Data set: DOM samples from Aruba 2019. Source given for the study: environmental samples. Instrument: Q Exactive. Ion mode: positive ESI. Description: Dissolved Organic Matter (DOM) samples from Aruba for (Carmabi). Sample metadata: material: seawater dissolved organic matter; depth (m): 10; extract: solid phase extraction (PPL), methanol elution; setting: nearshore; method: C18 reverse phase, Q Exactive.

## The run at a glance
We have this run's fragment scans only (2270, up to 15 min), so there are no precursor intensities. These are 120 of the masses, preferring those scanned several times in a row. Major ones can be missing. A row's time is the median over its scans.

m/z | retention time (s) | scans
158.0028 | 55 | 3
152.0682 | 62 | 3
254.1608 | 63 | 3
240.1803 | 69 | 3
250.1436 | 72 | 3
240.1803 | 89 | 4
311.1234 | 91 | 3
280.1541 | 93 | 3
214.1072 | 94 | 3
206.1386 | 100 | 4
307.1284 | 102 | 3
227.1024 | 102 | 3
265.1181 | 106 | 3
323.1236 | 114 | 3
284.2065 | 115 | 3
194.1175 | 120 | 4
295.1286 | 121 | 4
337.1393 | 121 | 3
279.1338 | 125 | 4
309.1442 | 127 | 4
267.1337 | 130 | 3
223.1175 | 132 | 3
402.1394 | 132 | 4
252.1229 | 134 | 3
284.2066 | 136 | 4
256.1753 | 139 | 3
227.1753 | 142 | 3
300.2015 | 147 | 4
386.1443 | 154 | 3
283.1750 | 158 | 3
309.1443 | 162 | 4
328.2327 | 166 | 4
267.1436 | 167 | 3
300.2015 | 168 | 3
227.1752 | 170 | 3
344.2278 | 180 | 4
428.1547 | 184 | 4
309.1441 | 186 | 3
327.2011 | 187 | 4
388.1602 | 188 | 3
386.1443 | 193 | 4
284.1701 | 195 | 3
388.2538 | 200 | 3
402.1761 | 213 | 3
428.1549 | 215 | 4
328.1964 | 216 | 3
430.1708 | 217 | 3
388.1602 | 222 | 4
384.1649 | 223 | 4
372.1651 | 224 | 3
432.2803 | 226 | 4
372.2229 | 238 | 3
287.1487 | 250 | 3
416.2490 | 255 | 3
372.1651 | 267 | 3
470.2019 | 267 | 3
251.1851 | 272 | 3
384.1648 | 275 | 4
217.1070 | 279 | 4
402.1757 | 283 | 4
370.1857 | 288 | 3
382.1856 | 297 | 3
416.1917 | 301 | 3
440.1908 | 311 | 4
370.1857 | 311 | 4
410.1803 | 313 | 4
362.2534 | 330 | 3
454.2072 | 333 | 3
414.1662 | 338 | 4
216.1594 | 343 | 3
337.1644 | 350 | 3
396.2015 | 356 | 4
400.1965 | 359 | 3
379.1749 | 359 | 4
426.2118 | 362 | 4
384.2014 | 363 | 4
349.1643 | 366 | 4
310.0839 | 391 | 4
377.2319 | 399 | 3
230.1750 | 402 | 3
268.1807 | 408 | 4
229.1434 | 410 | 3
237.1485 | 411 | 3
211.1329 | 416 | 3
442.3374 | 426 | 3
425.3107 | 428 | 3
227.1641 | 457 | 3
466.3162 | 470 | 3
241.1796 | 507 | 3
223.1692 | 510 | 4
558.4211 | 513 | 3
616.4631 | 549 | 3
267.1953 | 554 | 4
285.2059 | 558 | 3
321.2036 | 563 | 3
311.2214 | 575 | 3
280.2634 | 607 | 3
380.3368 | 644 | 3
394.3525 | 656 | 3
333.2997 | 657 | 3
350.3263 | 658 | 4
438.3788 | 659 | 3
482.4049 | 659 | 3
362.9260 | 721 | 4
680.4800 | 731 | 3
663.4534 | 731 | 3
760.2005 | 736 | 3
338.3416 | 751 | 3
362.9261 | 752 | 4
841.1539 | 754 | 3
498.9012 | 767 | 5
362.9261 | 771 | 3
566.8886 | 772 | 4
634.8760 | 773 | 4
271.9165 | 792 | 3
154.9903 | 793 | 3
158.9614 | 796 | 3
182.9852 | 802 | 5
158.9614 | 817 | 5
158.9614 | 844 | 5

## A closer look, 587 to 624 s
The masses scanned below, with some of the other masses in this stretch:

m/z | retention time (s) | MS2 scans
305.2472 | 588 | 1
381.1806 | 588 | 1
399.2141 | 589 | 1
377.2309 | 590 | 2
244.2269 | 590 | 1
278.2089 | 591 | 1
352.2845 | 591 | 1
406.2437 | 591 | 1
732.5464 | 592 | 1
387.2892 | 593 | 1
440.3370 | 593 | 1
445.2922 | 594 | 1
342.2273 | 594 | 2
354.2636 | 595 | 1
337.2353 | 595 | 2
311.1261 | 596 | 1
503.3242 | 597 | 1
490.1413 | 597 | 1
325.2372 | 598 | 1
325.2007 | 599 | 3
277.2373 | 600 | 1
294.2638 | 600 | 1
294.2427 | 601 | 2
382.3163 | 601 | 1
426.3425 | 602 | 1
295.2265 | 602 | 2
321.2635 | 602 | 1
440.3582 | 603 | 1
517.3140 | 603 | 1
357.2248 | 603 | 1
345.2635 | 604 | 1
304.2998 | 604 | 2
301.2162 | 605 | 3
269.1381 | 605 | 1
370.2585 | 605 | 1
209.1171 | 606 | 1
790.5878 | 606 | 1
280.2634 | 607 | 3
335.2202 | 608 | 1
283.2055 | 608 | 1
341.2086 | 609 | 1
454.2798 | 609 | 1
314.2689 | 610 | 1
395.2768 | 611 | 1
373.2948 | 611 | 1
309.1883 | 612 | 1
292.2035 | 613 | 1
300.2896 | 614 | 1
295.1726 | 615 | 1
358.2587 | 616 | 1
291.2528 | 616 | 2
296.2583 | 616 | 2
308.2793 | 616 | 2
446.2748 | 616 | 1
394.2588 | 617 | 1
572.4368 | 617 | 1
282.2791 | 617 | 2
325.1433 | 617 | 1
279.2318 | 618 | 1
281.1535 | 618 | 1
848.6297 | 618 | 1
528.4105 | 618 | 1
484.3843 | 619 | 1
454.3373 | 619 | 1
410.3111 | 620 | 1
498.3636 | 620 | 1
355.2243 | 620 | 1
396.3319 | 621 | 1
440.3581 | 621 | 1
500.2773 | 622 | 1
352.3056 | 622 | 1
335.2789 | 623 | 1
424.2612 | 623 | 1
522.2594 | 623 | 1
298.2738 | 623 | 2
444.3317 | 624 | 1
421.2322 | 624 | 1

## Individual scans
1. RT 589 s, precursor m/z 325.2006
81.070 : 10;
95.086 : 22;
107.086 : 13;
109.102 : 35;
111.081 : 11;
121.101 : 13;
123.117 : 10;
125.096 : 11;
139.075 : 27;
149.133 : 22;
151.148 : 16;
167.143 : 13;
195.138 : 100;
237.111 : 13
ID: Likely formula C18H28O5 ([M+H]+, ion C18H29O5+).
Peak assignments:
- 81.070 = C6H9+
- 95.086 = C7H11+
- 107.086 = C8H11+
- 109.102 = C8H13+
- 111.081 = C7H11O+
- 121.101 = C9H13+
- 123.117 = C9H15+
- 125.096 = C8H13O+
- 139.075 = C8H11O2+ loss of C10H18O3
- 149.133 = C11H17+ loss of C7H12O5
- 151.148 = C11H19+ loss of C7H10O5
- 167.143 = C11H19O+ loss of C7H10O4
- 195.138 = C12H19O2+ loss of C6H10O3

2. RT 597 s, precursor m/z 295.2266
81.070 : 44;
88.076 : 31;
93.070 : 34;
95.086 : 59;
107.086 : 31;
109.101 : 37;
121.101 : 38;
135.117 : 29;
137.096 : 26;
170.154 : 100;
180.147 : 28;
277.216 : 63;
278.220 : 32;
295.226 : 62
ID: Composition C18H31O3+; not identified further.
Peak assignments:
- 81.070 = C6H9+
- 93.070 = C7H9+
- 95.086 = C7H11+
- 107.086 = C8H11+ loss of C10H20O3
- 109.101 = C8H13+ loss of C10H18O3
- 121.101 = C9H13+ loss of C9H18O3
- 135.117 = C10H15+ loss of C8H16O3
- 137.096 = C9H13O+ loss of C9H18O2
- 277.216 = C18H29O2+ loss of H2O
- 295.226 = precursor

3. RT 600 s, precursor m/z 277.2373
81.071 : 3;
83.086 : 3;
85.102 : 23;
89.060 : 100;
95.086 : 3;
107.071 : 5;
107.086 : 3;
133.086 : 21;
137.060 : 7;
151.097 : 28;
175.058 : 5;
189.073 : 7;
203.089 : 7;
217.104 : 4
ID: Likely 2-[2-(2-nonoxyethoxy)ethoxy]ethanol, CCCCCCCCCOCCOCCOCCO (C15H32O4, [M+H]+). Class: Organooxygen compounds.
Possible structures for C15H32O4 [M+H]+ (probability):
- 0.71 2-[2-(2-nonoxyethoxy)ethoxy]ethanol, CCCCCCCCCOCCOCCOCCO
- 0.03 2-[2-[2-(2-methyloctoxy)ethoxy]ethoxy]ethanol, CCCCCCC(C)COCCOCCOCCO
- 0.26 none of these
Peak assignments:
- 85.102 = C6H13+ (piece *CCCCCC)
- 107.071 = C4H11O3+ (piece *OCCOCCO)
- 151.097 = C6H15O4+ (piece *OCCOCCOCCO)

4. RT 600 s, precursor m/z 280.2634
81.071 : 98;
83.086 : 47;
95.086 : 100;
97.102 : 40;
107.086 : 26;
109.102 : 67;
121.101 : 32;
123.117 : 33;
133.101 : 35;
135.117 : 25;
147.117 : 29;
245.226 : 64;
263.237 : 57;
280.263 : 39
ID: Likely the lipid FA 18:2 amide (C18H33NO, [M+H]+).
Peak assignments:
- 81.071 = C6H9+ loss of C12H25NO
- 83.086 = C6H11+ loss of C12H23NO
- 95.086 = C7H11+ loss of C11H23NO
- 97.102 = C7H13+ loss of C11H21NO
- 107.086 = C8H11+ loss of C10H23NO
- 109.102 = C8H13+ loss of C10H21NO
- 121.101 = C9H13+ loss of C9H21NO
- 123.117 = C9H15+ loss of C9H19NO
- 133.101 = C10H13+
- 135.117 = C10H15+ loss of C8H19NO
- 147.117 = C11H15+
- 245.226 = C18H29+ loss of H2O + NH3
- 263.237 = C18H31O+ loss of NH3
- 280.263 = precursor

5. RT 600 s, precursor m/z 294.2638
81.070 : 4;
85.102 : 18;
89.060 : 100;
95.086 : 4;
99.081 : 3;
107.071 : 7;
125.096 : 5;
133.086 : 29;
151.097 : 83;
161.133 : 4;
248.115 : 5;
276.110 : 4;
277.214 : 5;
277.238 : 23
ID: Elutes with scan 3, and the two masses fit one molecule, C15H32O4, as [M+H]+ there and [M+NH4]+ here. So this ion is probably C15H36NO4+.
Possible structures for C15H32O4 [M+NH4]+ (probability):
- 0.45 2-[2-(2-nonoxyethoxy)ethoxy]ethanol, CCCCCCCCCOCCOCCOCCO
- 0.04 2-[2-[2-(7-methyloctoxy)ethoxy]ethoxy]ethanol, CC(C)CCCCCCOCCOCCOCCO
- 0.51 none of these
Peak assignments:
- 85.102 = C6H13+
- 107.071 = C4H11O3+ loss of C11H25NO
- 125.096 = C8H13O+
- 151.097 = C6H15O4+ loss of C9H21N
- 161.133 = C12H17+
- 277.238 = C15H33O4+ loss of NH3

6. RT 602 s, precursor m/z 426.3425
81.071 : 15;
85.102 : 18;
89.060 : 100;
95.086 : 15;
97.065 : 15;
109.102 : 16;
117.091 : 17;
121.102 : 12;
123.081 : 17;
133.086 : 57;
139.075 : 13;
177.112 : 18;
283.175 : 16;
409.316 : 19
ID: Likely formula C21H44O7 ([M+NH4]+, ion C21H48NO7+). Class: Organooxygen compounds.
Possible structures for C21H44O7 [M+NH4]+ (probability):
- 0.49 CCCCCCCCCOCCOCCOCCOCCOCCOCCO
- 0.51 none of these
Peak assignments:
- 81.071 = C6H9+
- 85.102 = C6H13+
- 89.060 = C4H9O2+
- 95.086 = C7H11+
- 97.065 = C6H9O+
- 109.102 = C8H13+
- 117.091 = C6H13O2+
- 121.102 = C9H13+
- 123.081 = C8H11O+
- 133.086 = C6H13O3+
- 139.075 = C8H11O2+
- 177.112 = C8H17O4+
- 283.175 = C12H27O7+ loss of C9H21N
- 409.316 = C21H45O7+ loss of NH3

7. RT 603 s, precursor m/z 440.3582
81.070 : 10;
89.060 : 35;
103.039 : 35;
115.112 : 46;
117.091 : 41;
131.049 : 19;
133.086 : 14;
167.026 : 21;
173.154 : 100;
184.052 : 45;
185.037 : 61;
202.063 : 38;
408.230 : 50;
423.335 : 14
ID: Likely formula C22H46O7 ([M+NH4]+, ion C22H50NO7+). Class: Organooxygen compounds. A better scan would help confirm this.
Peak assignments:
- 81.070 = C6H9+
- 89.060 = C4H9O2+
- 103.039 = C4H7O3+
- 115.112 = C7H15O+
- 117.091 = C6H13O2+
- 131.049 = C9H7O+
- 133.086 = C6H13O3+
- 173.154 = C10H21O2+

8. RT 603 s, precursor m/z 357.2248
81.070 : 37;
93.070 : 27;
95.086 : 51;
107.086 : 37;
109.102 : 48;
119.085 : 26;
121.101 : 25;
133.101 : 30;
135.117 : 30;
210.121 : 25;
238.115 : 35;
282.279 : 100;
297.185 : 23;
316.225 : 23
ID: Fragments with one fitting formula: 135.117 C10H15+, 133.101 C10H13+, 121.101 C9H13+, 119.085 C9H11+, 109.102 C8H13+, 107.086 C8H11+, 95.086 C7H11+, 93.070 C7H9+, 81.070 C6H9+. Formula: undetermined. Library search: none.

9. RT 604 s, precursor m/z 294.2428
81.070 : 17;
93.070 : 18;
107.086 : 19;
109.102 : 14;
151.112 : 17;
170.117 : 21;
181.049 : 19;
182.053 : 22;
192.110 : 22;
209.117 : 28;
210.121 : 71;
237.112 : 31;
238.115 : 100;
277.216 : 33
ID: Composition C18H32NO2+; not identified further. A better scan would help confirm this. Some main peaks are unassigned, so the spectrum may be mixed.

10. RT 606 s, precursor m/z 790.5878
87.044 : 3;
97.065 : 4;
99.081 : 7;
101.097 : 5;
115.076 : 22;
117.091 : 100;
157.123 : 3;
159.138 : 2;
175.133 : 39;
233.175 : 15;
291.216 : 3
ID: Likely CC(O)COC(C)COC(C)COC(C)COC(C)COC(C)COC(C)COC(C)COC(C)COC(C)COC(C)COC(C)COC(C)CO (C39H80O14, [M+NH4]+). Class: Organooxygen compounds.
Possible structures for C39H80O14 [M+NH4]+ (probability):
- 0.76 CC(O)COC(C)COC(C)COC(C)COC(C)COC(C)COC(C)COC(C)COC(C)COC(C)COC(C)COC(C)COC(C)CO
- 0.24 none of these
Peak assignments:
- 97.065 = C6H9O+
- 99.081 = C6H11O+
- 101.097 = C6H13O+
- 115.076 = C6H11O2+
- 117.091 = C6H13O2+
- 175.133 = C9H19O3+
- 233.175 = C12H25O4+

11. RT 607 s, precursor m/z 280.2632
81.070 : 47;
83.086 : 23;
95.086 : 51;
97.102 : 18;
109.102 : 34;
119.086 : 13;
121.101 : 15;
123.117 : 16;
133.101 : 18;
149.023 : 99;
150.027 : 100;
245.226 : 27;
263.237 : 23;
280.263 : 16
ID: Ion formula probably C18H34NO+.
Peak assignments:
- 81.070 = C6H9+ loss of C12H25NO
- 83.086 = C6H11+ loss of C12H23NO
- 95.086 = C7H11+ loss of C11H23NO
- 97.102 = C7H13+ loss of C11H21NO
- 109.102 = C8H13+ loss of C10H21NO
- 119.086 = C9H11+
- 121.101 = C9H13+ loss of C9H21NO
- 123.117 = C9H15+ loss of C9H19NO
- 133.101 = C10H13+
- 245.226 = C18H29+ loss of H2O + NH3
- 263.237 = C18H31O+ loss of NH3
- 280.263 = precursor

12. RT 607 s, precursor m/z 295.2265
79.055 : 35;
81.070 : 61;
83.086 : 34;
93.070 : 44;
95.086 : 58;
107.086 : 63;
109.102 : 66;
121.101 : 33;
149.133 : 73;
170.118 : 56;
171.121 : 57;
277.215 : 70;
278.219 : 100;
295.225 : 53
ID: Neutral losses: H2O to 277.215. Fragments with one fitting formula: 149.133 C11H17+, 121.101 C9H13+, 109.102 C8H13+, 107.086 C8H11+, 95.086 C7H11+, 93.070 C7H9+, 83.086 C6H11+, 81.070 C6H9+, 79.055 C6H7+. Formula: undetermined. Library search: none.

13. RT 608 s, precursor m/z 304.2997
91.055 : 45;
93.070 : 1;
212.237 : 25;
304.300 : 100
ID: Composition C21H38N+; not identified further. Class: Benzene and substituted derivatives.
Peak assignments:
- 91.055 = C7H7+
- 212.237 = C14H30N+ loss of C7H8
- 304.300 = precursor

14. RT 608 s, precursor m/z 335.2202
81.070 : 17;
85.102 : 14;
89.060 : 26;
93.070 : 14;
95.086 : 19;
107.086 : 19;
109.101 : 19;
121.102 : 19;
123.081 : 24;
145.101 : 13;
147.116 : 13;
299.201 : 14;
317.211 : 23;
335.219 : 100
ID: Neutral losses: H2O to 317.211, 2 H2O to 299.201. Fragments with one fitting formula: 145.101 C11H13+, 123.081 C8H11O+, 121.102 C9H13+, 109.101 C8H13+, 107.086 C8H11+, 95.086 C7H11+, 93.070 C7H9+, 89.060 C4H9O2+, 81.070 C6H9+. Formula: undetermined. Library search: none.

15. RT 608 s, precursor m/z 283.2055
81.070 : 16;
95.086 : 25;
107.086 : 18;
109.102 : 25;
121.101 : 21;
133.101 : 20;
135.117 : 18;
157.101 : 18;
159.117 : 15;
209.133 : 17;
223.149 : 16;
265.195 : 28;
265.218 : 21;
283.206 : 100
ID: Composition C20H27O+; not identified further.
Peak assignments:
- 81.070 = C6H9+
- 95.086 = C7H11+ loss of C13H16O
- 107.086 = C8H11+ loss of C12H16O
- 109.102 = C8H13+ loss of C12H14O
- 121.101 = C9H13+ loss of C11H14O
- 133.101 = C10H13+ loss of C10H14O
- 135.117 = C10H15+ loss of C10H12O
- 157.101 = C12H13+ loss of C8H14O
- 159.117 = C12H15+ loss of C8H12O
- 209.133 = C16H17+ loss of C4H10O
- 223.149 = C17H19+ loss of C3H8O
- 265.195 = C20H25+ loss of H2O
- 283.206 = precursor

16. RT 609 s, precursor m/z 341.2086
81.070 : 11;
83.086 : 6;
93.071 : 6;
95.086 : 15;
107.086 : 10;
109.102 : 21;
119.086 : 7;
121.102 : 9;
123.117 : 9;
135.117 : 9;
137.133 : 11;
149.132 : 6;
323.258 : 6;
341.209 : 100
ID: Likely formula C20H30O3 ([M+Na]+, ion C20H30NaO3+).
Peak assignments:
- 81.070 = C6H9+
- 83.086 = C6H11+
- 93.071 = C7H9+
- 95.086 = C7H11+
- 107.086 = C8H11+
- 109.102 = C8H13+
- 119.086 = C9H11+
- 121.102 = C9H13+
- 123.117 = C9H15+
- 135.117 = C10H15+
- 137.133 = C10H17+
- 149.132 = C11H17+ loss of C9H13NaO3
- 341.209 = precursor

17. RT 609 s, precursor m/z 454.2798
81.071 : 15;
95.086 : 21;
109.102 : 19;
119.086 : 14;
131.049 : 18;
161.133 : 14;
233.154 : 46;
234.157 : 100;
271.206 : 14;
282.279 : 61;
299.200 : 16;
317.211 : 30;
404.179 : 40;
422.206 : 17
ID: Composition C24H40NO7+; not identified further. Class: Prenol lipids. A better scan would help confirm this.
Peak assignments:
- 81.071 = C6H9+
- 95.086 = C7H11+
- 109.102 = C8H13+
- 119.086 = C9H11+
- 131.049 = C9H7O+
- 161.133 = C12H17+
- 233.154 = C15H21O2+
- 271.206 = C19H27O+ loss of C5H13NO6
- 282.279 = C18H36NO+ loss of C6H4O6
- 317.211 = C20H29O3+ loss of C4H11NO4

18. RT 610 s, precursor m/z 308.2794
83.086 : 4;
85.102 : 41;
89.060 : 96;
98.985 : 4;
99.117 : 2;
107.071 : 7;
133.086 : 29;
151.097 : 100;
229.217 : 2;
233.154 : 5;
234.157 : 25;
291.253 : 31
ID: Tentatively 2-[2-(2-decoxyethoxy)ethoxy]ethanol, CCCCCCCCCCOCCOCCOCCO or a related isomer (C16H34O4, [M+NH4]+). Class: Organooxygen compounds.
Peak assignments:
- 85.102 = C6H13+
- 107.071 = C4H11O3+
- 151.097 = C6H15O4+ loss of C10H23N
- 291.253 = C16H35O4+ loss of NH3

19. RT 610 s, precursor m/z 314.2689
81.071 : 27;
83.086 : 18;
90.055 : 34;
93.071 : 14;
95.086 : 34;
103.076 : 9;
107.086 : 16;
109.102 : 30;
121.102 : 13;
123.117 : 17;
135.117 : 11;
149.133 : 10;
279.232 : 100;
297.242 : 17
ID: Composition C18H36NO3+; not identified further.
Peak assignments:
- 81.071 = C6H9+
- 83.086 = C6H11+
- 93.071 = C7H9+
- 95.086 = C7H11+
- 103.076 = C5H11O2+
- 107.086 = C8H11+
- 109.102 = C8H13+
- 121.102 = C9H13+
- 123.117 = C9H15+ loss of C9H21NO3
- 135.117 = C10H15+
- 149.133 = C11H17+
- 279.232 = C18H31O2+ loss of H2O + NH3
- 297.242 = C18H33O3+ loss of NH3

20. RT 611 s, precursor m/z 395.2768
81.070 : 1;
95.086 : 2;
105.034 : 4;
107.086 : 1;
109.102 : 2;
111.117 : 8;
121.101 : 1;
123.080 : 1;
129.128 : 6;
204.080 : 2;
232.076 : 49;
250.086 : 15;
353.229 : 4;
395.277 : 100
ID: Ion formula probably C21H40NaO5+. This ion alone may not settle the call.

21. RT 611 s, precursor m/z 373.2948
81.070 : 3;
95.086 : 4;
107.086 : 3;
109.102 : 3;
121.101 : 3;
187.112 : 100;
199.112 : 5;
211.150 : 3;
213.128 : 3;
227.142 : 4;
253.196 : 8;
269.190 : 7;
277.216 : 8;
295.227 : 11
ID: Ion formula probably C21H41O5+. This ion alone may not settle the call.
Peak assignments:
- 95.086 = C7H11+
- 187.112 = C13H15O+
- 277.216 = C18H29O2+
- 295.227 = C18H31O3+

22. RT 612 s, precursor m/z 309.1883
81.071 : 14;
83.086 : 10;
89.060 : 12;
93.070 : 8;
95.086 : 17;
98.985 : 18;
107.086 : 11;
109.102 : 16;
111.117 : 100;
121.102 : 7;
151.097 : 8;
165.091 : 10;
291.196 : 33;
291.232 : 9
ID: Ion formula probably C18H29O2S+. This ion alone may not settle the call.
Peak assignments:
- 81.071 = C6H9+
- 83.086 = C6H11+
- 93.070 = C7H9+
- 95.086 = C7H11+
- 107.086 = C8H11+
- 109.102 = C8H13+
- 111.117 = C8H15+ loss of C10H14O2S
- 121.102 = C9H13+ loss of C9H16O2S
- 165.091 = C10H13O2+ loss of C8H16S

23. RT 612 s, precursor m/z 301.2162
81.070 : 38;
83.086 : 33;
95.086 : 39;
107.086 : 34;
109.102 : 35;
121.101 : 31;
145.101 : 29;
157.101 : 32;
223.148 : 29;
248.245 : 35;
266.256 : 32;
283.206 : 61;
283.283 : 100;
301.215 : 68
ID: Composition C20H29O2+; not identified further.
Peak assignments:
- 81.070 = C6H9+
- 83.086 = C6H11+
- 95.086 = C7H11+
- 107.086 = C8H11+ loss of C12H18O2
- 109.102 = C8H13+ loss of C12H16O2
- 121.101 = C9H13+ loss of C11H16O2
- 145.101 = C11H13+ loss of C9H16O2
- 157.101 = C12H13+ loss of C8H16O2
- 223.148 = C17H19+
- 283.206 = C20H27O+ loss of H2O
- 301.215 = precursor

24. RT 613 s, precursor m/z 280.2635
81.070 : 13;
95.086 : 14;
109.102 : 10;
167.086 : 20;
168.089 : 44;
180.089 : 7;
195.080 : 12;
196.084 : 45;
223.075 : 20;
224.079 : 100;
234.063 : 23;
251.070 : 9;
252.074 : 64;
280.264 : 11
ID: Composition C18H34NO+; not identified further. A better scan would help confirm this. Some main peaks are unassigned, so the spectrum may be mixed.

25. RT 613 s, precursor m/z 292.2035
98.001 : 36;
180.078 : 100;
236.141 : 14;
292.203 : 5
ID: Likely formula C14H30NO3P ([M+H]+, ion C14H31NO3P+). Class: Organic phosphoric acids and derivatives.
Possible structures for C14H30NO3P [M+H]+ (probability):
- 0.10 N-[bis[(2-methylpropan-2-yl)oxy]phosphoryl]cyclohexanamine, CC(C)(C)OP(=O)(NC1CCCCC1)OC(C)(C)C
- 0.07 N-dibutoxyphosphorylcyclohexanamine, CCCCOP(=O)(NC1CCCCC1)OCCCC
- 0.83 none of these
Peak assignments:
- 180.078 = C6H15NO3P+ loss of C8H16
- 236.141 = C10H23NO3P+ loss of C4H8
- 292.203 = precursor

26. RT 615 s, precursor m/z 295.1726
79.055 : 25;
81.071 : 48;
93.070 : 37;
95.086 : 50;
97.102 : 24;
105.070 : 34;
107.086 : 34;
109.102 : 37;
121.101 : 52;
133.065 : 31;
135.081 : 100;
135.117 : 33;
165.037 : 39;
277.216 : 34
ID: Composition C17H27O2S+; not identified further.
Peak assignments:
- 79.055 = C6H7+
- 81.071 = C6H9+
- 93.070 = C7H9+
- 95.086 = C7H11+
- 97.102 = C7H13+ loss of C10H14O2S
- 105.070 = C8H9+ loss of C9H18O2S
- 107.086 = C8H11+ loss of C9H16O2S
- 109.102 = C8H13+ loss of C9H14O2S
- 121.101 = C9H13+ loss of C8H14O2S
- 133.065 = C9H9O+ loss of C8H18OS
- 135.081 = C9H11O+ loss of C8H16OS
- 135.117 = C10H15+ loss of C7H12O2S
- 165.037 = C9H9OS+ loss of C8H18O

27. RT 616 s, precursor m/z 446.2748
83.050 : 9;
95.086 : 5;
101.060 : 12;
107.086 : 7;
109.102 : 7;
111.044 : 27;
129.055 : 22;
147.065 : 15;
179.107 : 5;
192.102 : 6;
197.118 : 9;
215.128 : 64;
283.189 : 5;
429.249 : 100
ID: Composition C22H40NO8+; not identified further.
Peak assignments:
- 83.050 = C5H7O+
- 95.086 = C7H11+
- 101.060 = C5H9O2+
- 107.086 = C8H11+
- 109.102 = C8H13+
- 111.044 = C6H7O2+
- 129.055 = C6H9O3+
- 147.065 = C6H11O4+
- 179.107 = C11H15O2+
- 192.102 = C11H14NO2+
- 197.118 = C11H17O3+
- 215.128 = C11H19O4+
- 429.249 = C22H37O8+ loss of NH3

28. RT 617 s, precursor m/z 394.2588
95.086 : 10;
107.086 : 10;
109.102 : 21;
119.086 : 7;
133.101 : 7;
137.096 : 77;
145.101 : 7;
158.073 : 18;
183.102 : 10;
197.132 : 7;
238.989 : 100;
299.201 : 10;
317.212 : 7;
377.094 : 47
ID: Likely formula C22H32O5 ([M+NH4]+, ion C22H36NO5+).

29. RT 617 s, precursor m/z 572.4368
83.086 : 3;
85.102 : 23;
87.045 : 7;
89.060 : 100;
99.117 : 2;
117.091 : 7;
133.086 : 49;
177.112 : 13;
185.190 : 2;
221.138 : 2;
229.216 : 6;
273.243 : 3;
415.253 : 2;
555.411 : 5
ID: Tentatively CCCCCCCCCCOCCOCCOCCOCCOCCOCCOCCOCCOCCO or a related isomer (C28H58O10, [M+NH4]+). Class: Organooxygen compounds.
Peak assignments:
- 85.102 = C6H13+
- 87.045 = C4H7O2+
- 89.060 = C4H9O2+
- 117.091 = C6H13O2+
- 133.086 = C6H13O3+
- 177.112 = C8H17O4+
- 229.216 = C14H29O2+
- 555.411 = C28H59O10+ loss of NH3

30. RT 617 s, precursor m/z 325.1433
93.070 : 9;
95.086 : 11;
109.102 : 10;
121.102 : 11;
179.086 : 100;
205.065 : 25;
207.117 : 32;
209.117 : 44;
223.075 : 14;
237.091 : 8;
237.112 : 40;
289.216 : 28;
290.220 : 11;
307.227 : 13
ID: Likely formula C20H20O4 ([M+H]+, ion C20H21O4+).
Peak assignments:
- 93.070 = C7H9+
- 95.086 = C7H11+
- 109.102 = C8H13+
- 121.102 = C9H13+
- 179.086 = C14H11+ loss of C6H10O4
- 205.065 = C15H9O+ loss of C5H12O3
- 207.117 = C16H15+ loss of C4H6O4
- 209.117 = C12H17O3+ loss of C8H4O
- 223.075 = C15H11O2+ loss of C5H10O2
- 237.091 = C16H13O2+ loss of C4H8O2
- 237.112 = C13H17O4+ loss of C7H4

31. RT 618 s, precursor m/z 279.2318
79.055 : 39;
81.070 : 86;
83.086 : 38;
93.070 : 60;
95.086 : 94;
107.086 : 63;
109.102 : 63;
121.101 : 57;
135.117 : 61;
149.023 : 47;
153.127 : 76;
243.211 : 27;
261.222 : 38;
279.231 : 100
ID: Composition C18H31O2+; not identified further.
Peak assignments:
- 79.055 = C6H7+
- 81.070 = C6H9+ loss of C12H22O2
- 83.086 = C6H11+ loss of C12H20O2
- 93.070 = C7H9+ loss of C11H22O2
- 95.086 = C7H11+ loss of C11H20O2
- 107.086 = C8H11+ loss of C10H20O2
- 109.102 = C8H13+ loss of C10H18O2
- 121.101 = C9H13+ loss of C9H18O2
- 135.117 = C10H15+ loss of C8H16O2
- 153.127 = C10H17O+ loss of C8H14O
- 243.211 = C18H27+ loss of 2 H2O
- 261.222 = C18H29O+ loss of H2O
- 279.231 = precursor

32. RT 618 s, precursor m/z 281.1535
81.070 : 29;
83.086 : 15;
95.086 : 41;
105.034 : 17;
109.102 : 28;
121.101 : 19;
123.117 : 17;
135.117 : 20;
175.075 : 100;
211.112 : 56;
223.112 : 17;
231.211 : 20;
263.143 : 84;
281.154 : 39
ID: Composition C19H21O2+; not identified further.
Peak assignments:
- 81.070 = C6H9+
- 83.086 = C6H11+ loss of C13H10O2
- 95.086 = C7H11+ loss of C12H10O2
- 105.034 = C7H5O+ loss of C12H16O
- 109.102 = C8H13+ loss of C11H8O2
- 121.101 = C9H13+ loss of C10H8O2
- 123.117 = C9H15+ loss of C10H6O2
- 135.117 = C10H15+ loss of C9H6O2
- 175.075 = C11H11O2+ loss of C8H10
- 211.112 = C15H15O+ loss of C4H6O
- 223.112 = C16H15O+ loss of C3H6O
- 263.143 = C19H19O+ loss of H2O
- 281.154 = precursor

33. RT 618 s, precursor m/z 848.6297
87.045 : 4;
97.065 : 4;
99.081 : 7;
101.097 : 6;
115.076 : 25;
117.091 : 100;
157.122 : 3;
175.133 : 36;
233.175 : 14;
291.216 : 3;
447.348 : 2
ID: Likely CC(O)COC(C)COC(C)COC(C)COC(C)COC(C)COC(C)COC(C)COC(C)COC(C)COC(C)COC(C)COC(C)COC(C)CO (C42H86O15, [M+NH4]+). Class: Organooxygen compounds.
Possible structures for C42H86O15 [M+NH4]+ (probability):
- 0.78 CC(O)COC(C)COC(C)COC(C)COC(C)COC(C)COC(C)COC(C)COC(C)COC(C)COC(C)COC(C)COC(C)COC(C)CO
- 0.22 none of these
Peak assignments:
- 97.065 = C6H9O+
- 99.081 = C6H11O+
- 101.097 = C6H13O+
- 115.076 = C6H11O2+
- 117.091 = C6H13O2+
- 175.133 = C9H19O3+
- 233.175 = C12H25O4+

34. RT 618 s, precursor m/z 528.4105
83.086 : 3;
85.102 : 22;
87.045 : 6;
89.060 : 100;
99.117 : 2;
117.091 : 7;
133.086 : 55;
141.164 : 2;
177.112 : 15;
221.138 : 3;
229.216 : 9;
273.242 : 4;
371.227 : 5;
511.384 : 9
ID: Tentatively CCCCCCCCCCOCCOCCOCCOCCOCCOCCOCCOCCO or a related isomer (C26H54O9, [M+NH4]+). Class: Organooxygen compounds.
Peak assignments:
- 85.102 = C6H13+
- 87.045 = C4H7O2+
- 89.060 = C4H9O2+
- 117.091 = C6H13O2+
- 133.086 = C6H13O3+
- 177.112 = C8H17O4+
- 229.216 = C14H29O2+
- 273.242 = C16H33O3+
- 371.227 = C16H35O9+ loss of C10H23N
- 511.384 = C26H55O9+ loss of NH3

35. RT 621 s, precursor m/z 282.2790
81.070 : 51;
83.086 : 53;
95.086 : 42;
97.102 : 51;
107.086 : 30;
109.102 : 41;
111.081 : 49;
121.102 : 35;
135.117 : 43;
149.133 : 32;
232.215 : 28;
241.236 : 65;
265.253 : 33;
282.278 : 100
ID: Likely formula C18H35NO ([M+H]+, ion C18H36NO+).
Peak assignments:
- 81.070 = C6H9+
- 83.086 = C6H11+ loss of C12H25NO
- 95.086 = C7H11+ loss of C11H25NO
- 97.102 = C7H13+ loss of C11H23NO
- 107.086 = C8H11+
- 109.102 = C8H13+ loss of C10H23NO
- 111.081 = C7H11O+ loss of C11H25N
- 121.102 = C9H13+
- 135.117 = C10H15+
- 149.133 = C11H17+
- 265.253 = C18H33O+ loss of NH3
- 282.278 = precursor

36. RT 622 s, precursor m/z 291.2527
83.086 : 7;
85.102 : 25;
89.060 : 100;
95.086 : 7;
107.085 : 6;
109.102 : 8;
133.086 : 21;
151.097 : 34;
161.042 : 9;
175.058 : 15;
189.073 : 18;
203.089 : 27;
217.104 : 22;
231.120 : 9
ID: Comes out with scan 18, and the two masses fit one molecule, C16H34O4, as [M+NH4]+ there and [M+H]+ here. Tentatively 2-[2-(2-decoxyethoxy)ethoxy]ethanol, CCCCCCCCCCOCCOCCOCCO or a related isomer (C16H34O4, [M+H]+). Class: Organooxygen compounds.
Peak assignments:
- 83.086 = C6H11+
- 85.102 = C6H13+
- 95.086 = C7H11+
- 107.085 = C8H11+
- 109.102 = C8H13+
- 151.097 = C6H15O4+ loss of C10H20

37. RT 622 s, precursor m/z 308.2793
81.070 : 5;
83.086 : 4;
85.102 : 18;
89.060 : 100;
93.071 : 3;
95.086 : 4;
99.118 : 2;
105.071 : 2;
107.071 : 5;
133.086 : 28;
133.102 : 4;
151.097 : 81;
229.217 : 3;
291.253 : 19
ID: Tentatively 2-[2-(2-decoxyethoxy)ethoxy]ethanol, CCCCCCCCCCOCCOCCOCCO or a related isomer (C16H34O4, [M+NH4]+). Class: Organooxygen compounds.
Peak assignments:
- 81.070 = C6H9+
- 85.102 = C6H13+
- 107.071 = C4H11O3+
- 151.097 = C6H15O4+ loss of C10H23N
- 291.253 = C16H35O4+ loss of NH3

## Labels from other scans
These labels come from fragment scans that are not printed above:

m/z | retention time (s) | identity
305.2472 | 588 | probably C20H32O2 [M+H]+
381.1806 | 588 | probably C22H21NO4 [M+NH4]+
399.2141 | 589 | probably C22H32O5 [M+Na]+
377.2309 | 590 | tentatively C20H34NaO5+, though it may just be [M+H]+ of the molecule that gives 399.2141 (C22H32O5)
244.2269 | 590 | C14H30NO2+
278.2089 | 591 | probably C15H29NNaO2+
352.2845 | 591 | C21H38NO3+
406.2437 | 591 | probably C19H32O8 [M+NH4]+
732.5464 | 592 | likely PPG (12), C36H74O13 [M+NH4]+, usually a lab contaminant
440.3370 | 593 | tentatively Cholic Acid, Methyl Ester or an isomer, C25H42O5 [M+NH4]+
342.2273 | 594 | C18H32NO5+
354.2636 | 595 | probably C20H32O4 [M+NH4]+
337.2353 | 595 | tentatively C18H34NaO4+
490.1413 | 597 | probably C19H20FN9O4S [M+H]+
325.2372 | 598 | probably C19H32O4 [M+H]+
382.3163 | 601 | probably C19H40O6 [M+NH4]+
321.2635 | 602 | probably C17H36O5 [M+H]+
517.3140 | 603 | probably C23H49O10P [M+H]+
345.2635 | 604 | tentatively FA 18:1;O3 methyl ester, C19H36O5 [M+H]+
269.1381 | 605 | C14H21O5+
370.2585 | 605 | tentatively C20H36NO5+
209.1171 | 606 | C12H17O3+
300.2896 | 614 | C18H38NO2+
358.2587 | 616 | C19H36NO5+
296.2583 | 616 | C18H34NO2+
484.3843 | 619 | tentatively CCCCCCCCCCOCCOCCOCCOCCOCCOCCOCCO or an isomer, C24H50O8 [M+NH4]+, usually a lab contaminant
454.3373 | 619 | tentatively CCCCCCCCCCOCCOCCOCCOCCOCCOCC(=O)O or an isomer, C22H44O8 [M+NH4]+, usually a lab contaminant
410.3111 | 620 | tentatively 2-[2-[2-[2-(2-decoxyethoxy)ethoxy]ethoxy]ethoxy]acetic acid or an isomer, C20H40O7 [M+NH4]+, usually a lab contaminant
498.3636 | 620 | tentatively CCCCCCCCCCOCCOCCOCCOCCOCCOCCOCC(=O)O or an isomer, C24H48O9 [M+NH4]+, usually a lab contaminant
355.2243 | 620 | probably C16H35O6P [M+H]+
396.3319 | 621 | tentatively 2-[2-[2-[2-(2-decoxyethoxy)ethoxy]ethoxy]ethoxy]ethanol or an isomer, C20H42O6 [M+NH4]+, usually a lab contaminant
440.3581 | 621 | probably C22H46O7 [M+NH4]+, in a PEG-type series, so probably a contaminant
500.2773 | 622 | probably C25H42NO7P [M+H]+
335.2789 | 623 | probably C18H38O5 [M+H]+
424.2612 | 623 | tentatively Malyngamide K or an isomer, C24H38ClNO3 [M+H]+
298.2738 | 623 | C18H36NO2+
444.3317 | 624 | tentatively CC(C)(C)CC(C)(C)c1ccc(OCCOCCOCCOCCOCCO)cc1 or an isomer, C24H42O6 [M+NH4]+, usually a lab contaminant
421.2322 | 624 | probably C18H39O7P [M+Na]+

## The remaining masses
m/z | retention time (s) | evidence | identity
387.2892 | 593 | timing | probably [M+H-2H2O]+ of the molecule that gives 440.3370 (tentatively Cholic Acid, Methyl Ester or an isomer)
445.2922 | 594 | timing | probably [M+Na]+ of the molecule that gives 440.3370 (tentatively Cholic Acid, Methyl Ester or an isomer)
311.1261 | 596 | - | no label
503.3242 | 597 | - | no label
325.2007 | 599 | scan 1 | probably C18H28O5 [M+H]+
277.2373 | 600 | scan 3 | likely 2-[2-(2-nonoxyethoxy)ethoxy]ethanol, C15H32O4 [M+H]+, usually a lab contaminant
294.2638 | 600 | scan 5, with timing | probably [M+NH4]+ of the molecule that gives 277.2373 (likely 2-[2-(2-nonoxyethoxy)ethoxy]ethanol), usually a lab contaminant
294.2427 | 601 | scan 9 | probably C18H32NO2+ (the spectrum may be mixed)
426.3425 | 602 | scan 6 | probably C21H44O7 [M+NH4]+
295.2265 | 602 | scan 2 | C18H31O3+
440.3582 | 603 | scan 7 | probably C22H46O7 [M+NH4]+, in a PEG-type series, so probably a contaminant
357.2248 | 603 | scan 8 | no label
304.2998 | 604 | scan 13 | C21H38N+
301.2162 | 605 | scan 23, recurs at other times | C20H29O2+ (perhaps background, or a peak's tail)
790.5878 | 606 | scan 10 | likely CC(O)COC(C)COC(C)COC(C)COC(C)COC(C)COC(C)COC(C)COC(C)COC(C)COC(C)COC(C)COC(C)CO, C39H80O14 [M+NH4]+, usually a lab contaminant
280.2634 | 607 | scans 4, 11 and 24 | likely FA 18:2 amide, C18H33NO [M+H]+
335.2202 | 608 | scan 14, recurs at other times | no label (perhaps background, or a peak's tail)
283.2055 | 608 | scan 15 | C20H27O+
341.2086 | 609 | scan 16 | probably C20H30O3 [M+Na]+
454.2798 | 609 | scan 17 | probably C24H40NO7+
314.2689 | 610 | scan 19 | C18H36NO3+
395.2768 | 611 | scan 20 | tentatively C21H40NaO5+
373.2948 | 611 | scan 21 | tentatively C21H41O5+
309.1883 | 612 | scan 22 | tentatively C18H29O2S+
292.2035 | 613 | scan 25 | probably C14H30NO3P [M+H]+
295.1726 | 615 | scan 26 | C17H27O2S+
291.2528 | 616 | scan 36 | tentatively 2-[2-(2-decoxyethoxy)ethoxy]ethanol or an isomer, C16H34O4 [M+H]+, usually a lab contaminant
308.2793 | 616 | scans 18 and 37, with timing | probably [M+NH4]+ of the molecule that gives 291.2528 (tentatively 2-[2-(2-decoxyethoxy)ethoxy]ethanol or an isomer), usually a lab contaminant
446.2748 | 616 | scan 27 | C22H40NO8+
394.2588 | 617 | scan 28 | probably C22H32O5 [M+NH4]+
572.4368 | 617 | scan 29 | tentatively CCCCCCCCCCOCCOCCOCCOCCOCCOCCOCCOCCOCCO or an isomer, C28H58O10 [M+NH4]+, usually a lab contaminant
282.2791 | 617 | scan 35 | probably C18H35NO [M+H]+
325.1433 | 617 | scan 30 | probably C20H20O4 [M+H]+
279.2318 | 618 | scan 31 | C18H31O2+
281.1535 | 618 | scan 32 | C19H21O2+
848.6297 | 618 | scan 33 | likely CC(O)COC(C)COC(C)COC(C)COC(C)COC(C)COC(C)COC(C)COC(C)COC(C)COC(C)COC(C)COC(C)COC(C)CO, C42H86O15 [M+NH4]+, usually a lab contaminant
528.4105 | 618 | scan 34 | tentatively CCCCCCCCCCOCCOCCOCCOCCOCCOCCOCCOCCO or an isomer, C26H54O9 [M+NH4]+, usually a lab contaminant
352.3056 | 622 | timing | probably [M+NH4]+ of the molecule that gives 335.2789 (C18H38O5)
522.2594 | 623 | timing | probably [M+Na]+ of the molecule that gives 500.2773 (C25H42NO7P)

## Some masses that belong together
- At 593 s, 3 masses probably come from one molecule, tentatively Cholic Acid, Methyl Ester or an isomer (C25H42O5): 440.3370 [M+NH4]+, 445.2922 [M+Na]+ and 387.2892 [M+H-2H2O]+.
- At 600 s, 2 masses probably come from one molecule, likely 2-[2-(2-nonoxyethoxy)ethoxy]ethanol (C15H32O4), usually a lab contaminant: 277.2373 [M+H]+ and 294.2638 [M+NH4]+.
- At 616 s, 2 masses probably come from one molecule, tentatively 2-[2-(2-decoxyethoxy)ethoxy]ethanol or an isomer (C16H34O4), usually a lab contaminant: 291.2528 [M+H]+ and 308.2793 [M+NH4]+.
- At 622 s, 2 masses probably come from one molecule, C25H42NO7P: 500.2773 [M+H]+ and 522.2594 [M+Na]+.
- At 623 s, 2 masses probably come from one molecule, C18H38O5: 335.2789 [M+H]+ and 352.3056 [M+NH4]+.